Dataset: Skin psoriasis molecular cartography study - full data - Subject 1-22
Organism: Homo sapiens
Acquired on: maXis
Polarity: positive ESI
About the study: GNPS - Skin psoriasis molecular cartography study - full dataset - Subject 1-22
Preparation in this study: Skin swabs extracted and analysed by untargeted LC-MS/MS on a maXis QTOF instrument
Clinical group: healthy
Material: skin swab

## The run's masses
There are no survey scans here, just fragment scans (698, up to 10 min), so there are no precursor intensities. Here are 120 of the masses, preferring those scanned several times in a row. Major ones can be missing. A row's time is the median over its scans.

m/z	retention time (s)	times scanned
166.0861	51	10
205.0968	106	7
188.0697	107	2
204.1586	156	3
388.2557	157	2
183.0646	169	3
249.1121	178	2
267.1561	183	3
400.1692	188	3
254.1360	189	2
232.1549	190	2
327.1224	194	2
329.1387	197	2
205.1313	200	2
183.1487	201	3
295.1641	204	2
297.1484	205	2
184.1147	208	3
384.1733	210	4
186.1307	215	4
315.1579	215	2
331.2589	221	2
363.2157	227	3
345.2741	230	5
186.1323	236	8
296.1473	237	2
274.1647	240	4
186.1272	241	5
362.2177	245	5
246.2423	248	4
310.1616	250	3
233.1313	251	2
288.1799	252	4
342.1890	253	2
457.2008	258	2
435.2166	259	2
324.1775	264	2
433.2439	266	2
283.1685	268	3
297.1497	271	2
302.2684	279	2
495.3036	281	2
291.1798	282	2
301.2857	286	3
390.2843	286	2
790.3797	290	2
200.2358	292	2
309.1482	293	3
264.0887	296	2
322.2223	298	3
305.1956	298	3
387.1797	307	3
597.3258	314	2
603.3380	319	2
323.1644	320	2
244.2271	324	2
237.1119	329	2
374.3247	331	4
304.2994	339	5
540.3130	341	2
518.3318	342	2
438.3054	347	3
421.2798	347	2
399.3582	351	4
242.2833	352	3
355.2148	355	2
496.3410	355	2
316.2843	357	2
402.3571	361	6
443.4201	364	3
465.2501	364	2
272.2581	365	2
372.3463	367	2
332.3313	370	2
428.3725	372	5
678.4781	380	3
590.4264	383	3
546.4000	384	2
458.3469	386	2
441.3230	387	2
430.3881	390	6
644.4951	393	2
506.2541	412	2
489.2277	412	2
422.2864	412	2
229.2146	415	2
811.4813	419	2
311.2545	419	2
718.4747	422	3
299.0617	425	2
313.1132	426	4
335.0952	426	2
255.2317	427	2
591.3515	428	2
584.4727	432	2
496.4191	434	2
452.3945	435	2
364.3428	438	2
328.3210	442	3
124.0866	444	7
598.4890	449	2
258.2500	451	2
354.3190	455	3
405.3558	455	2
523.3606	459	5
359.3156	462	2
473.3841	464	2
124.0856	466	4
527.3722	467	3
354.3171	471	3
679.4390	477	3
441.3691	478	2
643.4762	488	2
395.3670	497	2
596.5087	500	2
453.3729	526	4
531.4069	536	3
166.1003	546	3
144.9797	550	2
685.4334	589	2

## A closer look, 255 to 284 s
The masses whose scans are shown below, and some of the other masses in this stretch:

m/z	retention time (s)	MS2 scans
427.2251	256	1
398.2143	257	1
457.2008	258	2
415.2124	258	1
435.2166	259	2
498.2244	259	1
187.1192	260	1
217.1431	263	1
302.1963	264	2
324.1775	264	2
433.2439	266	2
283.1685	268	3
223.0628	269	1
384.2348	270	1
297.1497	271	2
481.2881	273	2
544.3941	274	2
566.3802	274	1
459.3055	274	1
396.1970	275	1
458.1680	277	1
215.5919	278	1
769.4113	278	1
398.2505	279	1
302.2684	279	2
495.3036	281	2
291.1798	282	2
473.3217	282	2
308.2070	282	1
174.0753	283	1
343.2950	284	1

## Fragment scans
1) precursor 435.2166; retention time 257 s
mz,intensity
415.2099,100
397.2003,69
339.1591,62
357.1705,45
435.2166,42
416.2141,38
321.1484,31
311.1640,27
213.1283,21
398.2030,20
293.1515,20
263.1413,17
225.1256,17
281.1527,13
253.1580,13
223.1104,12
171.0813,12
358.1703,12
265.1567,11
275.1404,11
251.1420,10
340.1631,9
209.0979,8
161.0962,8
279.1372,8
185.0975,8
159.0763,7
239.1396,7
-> [M+H]+ of C24H31FO6, probably Triamcinolone acetonide, CC1(C)OC2CC3C4CCC5=CC(=O)C=CC5(C)C4(F)C(O)CC3(C)C2(C(=O)CO)O1. Class: Steroids and steroid derivatives.
Peak formulas, by exact mass: 185.0975: C10H14FO2+; 209.0979: C12H14FO2+; 223.1104: C16H15O+; 225.1256: C16H17O+; 265.1567: C19H21O+; 279.1372: C16H20FO3+; 357.1705: C18H26FO6+ loss of C6H6; 415.2099: C24H31O6+ loss of HF; 435.2166: C24H32FO6+ precursor
Chance of each structure for C24H31FO6 [M+H]+: Triamcinolone acetonide, CC1(C)OC2CC3C4CCC5=CC(=O)C=CC5(C)C4(F)C(O)CC3(C)C2(C(=O)CO)O1 (0.71); something else (0.29)

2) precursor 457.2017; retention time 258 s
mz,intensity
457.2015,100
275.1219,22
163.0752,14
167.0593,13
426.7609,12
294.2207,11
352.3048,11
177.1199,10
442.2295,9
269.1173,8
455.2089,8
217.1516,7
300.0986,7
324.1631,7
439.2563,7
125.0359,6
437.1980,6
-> Elutes with scan 1, and the two masses fit one molecule, C24H31FO6, as [M+H]+ there and [M+Na]+ here. The ion is then C24H31FNaO6+.

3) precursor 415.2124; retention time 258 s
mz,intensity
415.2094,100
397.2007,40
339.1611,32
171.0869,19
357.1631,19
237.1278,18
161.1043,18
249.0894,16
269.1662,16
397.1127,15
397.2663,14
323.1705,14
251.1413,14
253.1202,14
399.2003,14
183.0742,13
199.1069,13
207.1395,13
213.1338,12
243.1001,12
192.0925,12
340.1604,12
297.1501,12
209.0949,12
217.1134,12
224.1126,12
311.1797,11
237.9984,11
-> Ion formula C24H31O6+; adduct and structure open. Possibly formed in the source.

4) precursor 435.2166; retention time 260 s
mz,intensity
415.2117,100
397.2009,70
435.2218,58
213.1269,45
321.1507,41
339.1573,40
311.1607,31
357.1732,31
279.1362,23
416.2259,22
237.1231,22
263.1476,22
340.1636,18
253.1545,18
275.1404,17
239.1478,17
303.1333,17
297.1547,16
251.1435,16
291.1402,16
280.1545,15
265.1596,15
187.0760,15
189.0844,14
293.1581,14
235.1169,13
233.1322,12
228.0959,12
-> [M+H]+ of C24H31FO6. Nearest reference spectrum Triamcinolone acetonide, CC1(C)OC2CC3C4CCC5=CC(=O)C=CC5(C)C4(F)C(O)CC3(C)C2(C(=O)CO)O1; the fit is partial, so an isomer is as likely. The isomer CC1(C)OC2CC3C4CC=C5CC(=O)C=CC5(C)C4(F)C(O)CC3(C)C2(C(=O)CO)O1 fits about as well. Belongs to Lipids and lipid-like molecules / Steroids and steroid derivatives.
Peak formulas, by exact mass: 263.1476: C12H23O6+; 357.1732: C18H26FO6+ loss of C6H6; 415.2117: C24H31O6+ loss of HF; 435.2218: C24H32FO6+ precursor

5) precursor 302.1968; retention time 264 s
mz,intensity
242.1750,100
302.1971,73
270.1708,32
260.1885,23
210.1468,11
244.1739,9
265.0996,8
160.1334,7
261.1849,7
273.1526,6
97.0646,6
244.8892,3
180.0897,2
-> Tentative composition C15H28NO5+.
Peak formulas, by exact mass: 97.0646: C6H9O+; 160.1334: C8H18NO2+; 242.1750: C13H24NO3+ loss of C2H4O2; 270.1708: C14H24NO4+ loss of CH4O; 302.1971: C15H28NO5+ precursor
Chance of each structure for C15H27NO5 [M+H]+: [2-acetamido-2-(acetyloxymethyl)octyl] acetate, CCCCCCC(COC(C)=O)(COC(C)=O)NC(C)=O (0.17); COC(=O)CCN(CC(C)C)C(=O)CC(C)(C)CC(=O)O (0.11); something else (0.72)

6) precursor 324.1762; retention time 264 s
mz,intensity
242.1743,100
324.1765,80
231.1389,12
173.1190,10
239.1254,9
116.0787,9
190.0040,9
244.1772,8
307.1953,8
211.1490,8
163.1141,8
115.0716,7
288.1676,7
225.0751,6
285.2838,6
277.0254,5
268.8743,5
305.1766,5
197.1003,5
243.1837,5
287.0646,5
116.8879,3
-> Tentative composition C15H27NNaO5+. This ion alone may not settle the call.
Peak formulas, by exact mass: 173.1190: C12H15N+•; 231.1389: C15H19O2+; 239.1254: C11H20NaO4+ loss of C4H7NO; 324.1765: C15H27NNaO5+ precursor

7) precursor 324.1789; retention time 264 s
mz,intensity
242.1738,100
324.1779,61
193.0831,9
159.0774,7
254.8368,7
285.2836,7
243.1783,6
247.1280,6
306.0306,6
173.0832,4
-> Tentative composition C15H27NNaO5+. This ion alone may not settle the call.
Peak formulas, by exact mass: 159.0774: C9H12NaO+; 193.0831: C9H14NaO3+; 324.1779: C15H27NNaO5+ precursor

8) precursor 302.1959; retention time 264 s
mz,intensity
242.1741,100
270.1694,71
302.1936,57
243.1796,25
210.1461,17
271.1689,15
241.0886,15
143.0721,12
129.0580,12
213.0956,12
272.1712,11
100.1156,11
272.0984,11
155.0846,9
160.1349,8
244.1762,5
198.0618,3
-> C15H28NO5+; most likely C15H27NO5 as [M+H]+. No structure assigned.
Peak formulas, by exact mass: 129.0580: C9H7N+•; 143.0721: C10H9N+•; 155.0846: C12H11+; 242.1741: C13H24NO3+ loss of C2H4O2; 270.1694: C14H24NO4+ loss of CH4O; 302.1936: C15H28NO5+ precursor
Chance of each structure for C15H27NO5 [M+H]+: CC(=O)OCC(C(C)C)N(C)C(=O)C(OC(C)=O)C(C)C (0.12); something else (0.88)

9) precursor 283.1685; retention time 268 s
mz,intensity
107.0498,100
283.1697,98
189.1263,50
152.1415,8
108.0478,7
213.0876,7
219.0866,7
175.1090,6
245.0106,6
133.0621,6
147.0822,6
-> Ion formula C19H23O2+; adduct and structure open. This scan alone may not settle the call.
Peak formulas, by exact mass: 107.0498: C7H7O+; 189.1263: C13H17O+ loss of C6H6O; 283.1697: C19H23O2+ precursor

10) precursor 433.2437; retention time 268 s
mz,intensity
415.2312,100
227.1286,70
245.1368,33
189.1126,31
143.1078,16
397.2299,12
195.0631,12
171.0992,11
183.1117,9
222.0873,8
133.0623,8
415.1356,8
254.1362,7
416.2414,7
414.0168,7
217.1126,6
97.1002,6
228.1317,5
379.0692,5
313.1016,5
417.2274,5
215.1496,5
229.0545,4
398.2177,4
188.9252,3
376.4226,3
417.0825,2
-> Tentative composition C21H37O9+.
Peak formulas, by exact mass: 97.1002: C7H13+; 189.1126: C9H17O4+; 227.1286: C12H19O4+; 229.0545: C6H13O9+; 245.1368: C12H21O5+; 415.2312: C21H35O8+ loss of H2O

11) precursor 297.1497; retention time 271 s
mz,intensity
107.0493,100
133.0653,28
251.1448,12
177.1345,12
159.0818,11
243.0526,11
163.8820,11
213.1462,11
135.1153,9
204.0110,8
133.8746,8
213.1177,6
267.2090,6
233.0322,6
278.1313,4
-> C19H21O3+; most likely C19H20O3 as [M+H]+. No structure assigned.
Peak formulas, by exact mass: 107.0493: C7H7O+; 133.0653: C9H9O+

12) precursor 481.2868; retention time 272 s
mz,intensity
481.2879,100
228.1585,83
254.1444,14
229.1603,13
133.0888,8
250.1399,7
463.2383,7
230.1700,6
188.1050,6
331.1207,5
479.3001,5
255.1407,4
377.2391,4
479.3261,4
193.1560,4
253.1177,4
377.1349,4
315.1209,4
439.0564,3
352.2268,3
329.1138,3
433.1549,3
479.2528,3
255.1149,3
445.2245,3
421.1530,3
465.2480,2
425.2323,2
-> C23H42N2NaO7+; most likely C23H42N2O7 as [M+Na]+. No structure assigned. This scan alone may not settle the call.
Peak formulas, by exact mass: 133.0888: C9H11N+•; 188.1050: C10H15NNaO+; 250.1399: C12H21NNaO3+; 377.2391: C19H34N2NaO4+; 481.2879: C23H42N2NaO7+ precursor

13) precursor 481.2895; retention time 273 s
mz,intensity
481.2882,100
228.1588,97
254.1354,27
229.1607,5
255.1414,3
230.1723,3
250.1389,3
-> C23H42N2NaO7+; most likely C23H42N2O7 as [M+Na]+. No structure assigned.
Peak formulas, by exact mass: 228.1588: C12H22NO3+; 254.1354: C11H21NNaO4+; 481.2882: C23H42N2NaO7+ precursor

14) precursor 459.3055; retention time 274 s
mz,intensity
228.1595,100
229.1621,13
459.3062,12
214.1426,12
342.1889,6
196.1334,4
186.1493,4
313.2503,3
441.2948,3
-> Elutes with scan 12, and the two masses fit one molecule, C23H42N2O7, as [M+Na]+ there and [M+H]+ here. So this ion is probably C23H43N2O7+.
Peak formulas, by exact mass: 214.1426: C11H20NO3+; 228.1595: C12H22NO3+; 342.1889: C17H28NO6+; 459.3062: C23H43N2O7+ precursor

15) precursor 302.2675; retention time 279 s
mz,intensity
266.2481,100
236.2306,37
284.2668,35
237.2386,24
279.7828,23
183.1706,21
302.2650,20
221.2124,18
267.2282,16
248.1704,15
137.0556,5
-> Tentative composition C17H36NO3+. This scan alone may not settle the call.

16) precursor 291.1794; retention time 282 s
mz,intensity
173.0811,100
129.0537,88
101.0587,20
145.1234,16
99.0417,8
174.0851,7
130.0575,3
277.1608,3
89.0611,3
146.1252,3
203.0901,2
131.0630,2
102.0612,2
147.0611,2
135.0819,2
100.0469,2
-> C14H27O6+; most likely C14H26O6 as [M+H]+. No structure assigned.
Peak formulas, by exact mass: 101.0587: C5H9O2+; 129.0537: C6H9O3+; 145.1234: C8H17O2+; 173.0811: C8H13O4+

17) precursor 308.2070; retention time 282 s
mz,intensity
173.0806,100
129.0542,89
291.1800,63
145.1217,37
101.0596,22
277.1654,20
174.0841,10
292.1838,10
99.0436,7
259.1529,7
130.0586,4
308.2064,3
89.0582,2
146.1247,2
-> Elutes with scan 16, and the two masses fit one molecule, C14H26O6, as [M+H]+ there and [M+NH4]+ here. The ion is then C14H30NO6+.
Peak formulas, by exact mass: 99.0436: C5H7O2+; 101.0596: C5H9O2+; 129.0542: C6H9O3+; 145.1217: C8H17O2+; 259.1529: C13H23O5+; 277.1654: C13H25O6+ loss of CH5N; 291.1800: C14H27O6+ loss of NH3; 308.2064: C14H30NO6+ precursor
Chance of each structure for C14H26O6 [M+NH4]+: CCCCOCCOCCOC(=O)CCCC(=O)OC (in silico) (0.12); something else (0.88)

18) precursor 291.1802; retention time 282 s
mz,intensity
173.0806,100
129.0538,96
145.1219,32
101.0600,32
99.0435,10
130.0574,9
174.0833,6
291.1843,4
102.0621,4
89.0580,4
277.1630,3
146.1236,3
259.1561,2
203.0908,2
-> C14H27O6+; most likely C14H26O6 as [M+H]+. No structure assigned.
Peak formulas, by exact mass: 99.0435: C5H7O2+; 101.0600: C5H9O2+; 129.0538: C6H9O3+; 145.1219: C8H17O2+; 173.0806: C8H13O4+

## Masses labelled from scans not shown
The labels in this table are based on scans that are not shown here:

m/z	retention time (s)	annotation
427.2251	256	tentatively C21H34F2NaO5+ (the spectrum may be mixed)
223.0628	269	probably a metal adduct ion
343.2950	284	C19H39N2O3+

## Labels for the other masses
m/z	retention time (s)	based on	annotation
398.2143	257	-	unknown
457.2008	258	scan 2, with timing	probably [M+Na]+ of the molecule that gives 435.2166 (likely Triamcinolone acetonide)
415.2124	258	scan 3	probably C24H31O6+
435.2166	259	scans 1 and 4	likely Triamcinolone acetonide, C24H31FO6 [M+H]+
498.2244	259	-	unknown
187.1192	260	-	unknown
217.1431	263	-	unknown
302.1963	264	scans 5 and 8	probably C15H27NO5 [M+H]+
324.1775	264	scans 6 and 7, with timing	probably [M+Na]+ of the molecule that gives 302.1963 (C15H27NO5)
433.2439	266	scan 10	tentatively C21H37O9+
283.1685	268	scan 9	probably C19H23O2+
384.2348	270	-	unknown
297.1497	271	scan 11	probably C19H20O3 [M+H]+
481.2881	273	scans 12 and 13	probably C23H42N2O7 [M+Na]+
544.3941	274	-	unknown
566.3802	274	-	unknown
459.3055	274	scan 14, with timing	probably [M+H]+ of the molecule that gives 481.2881 (C23H42N2O7)
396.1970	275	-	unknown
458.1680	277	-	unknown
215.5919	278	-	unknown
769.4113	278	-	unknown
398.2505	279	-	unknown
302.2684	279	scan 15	tentatively C17H36NO3+
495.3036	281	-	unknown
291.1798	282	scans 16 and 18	probably C14H26O6 [M+H]+
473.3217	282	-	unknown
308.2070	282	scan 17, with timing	probably [M+NH4]+ of the molecule that gives 291.1798 (C14H26O6)
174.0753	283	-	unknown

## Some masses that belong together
- At 259 s, 2 masses probably come from one molecule, likely Triamcinolone acetonide (C24H31FO6): 435.2166 [M+H]+ and 457.2008 [M+Na]+.
- At 264 s, 2 masses probably come from one molecule, C15H27NO5: 302.1963 [M+H]+ and 324.1775 [M+Na]+.
- At 273 s, 2 masses probably come from one molecule, C23H42N2O7: 481.2881 [M+Na]+ and 459.3055 [M+H]+.
- At 282 s, 2 masses probably come from one molecule, C14H26O6: 291.1798 [M+H]+ and 308.2070 [M+NH4]+.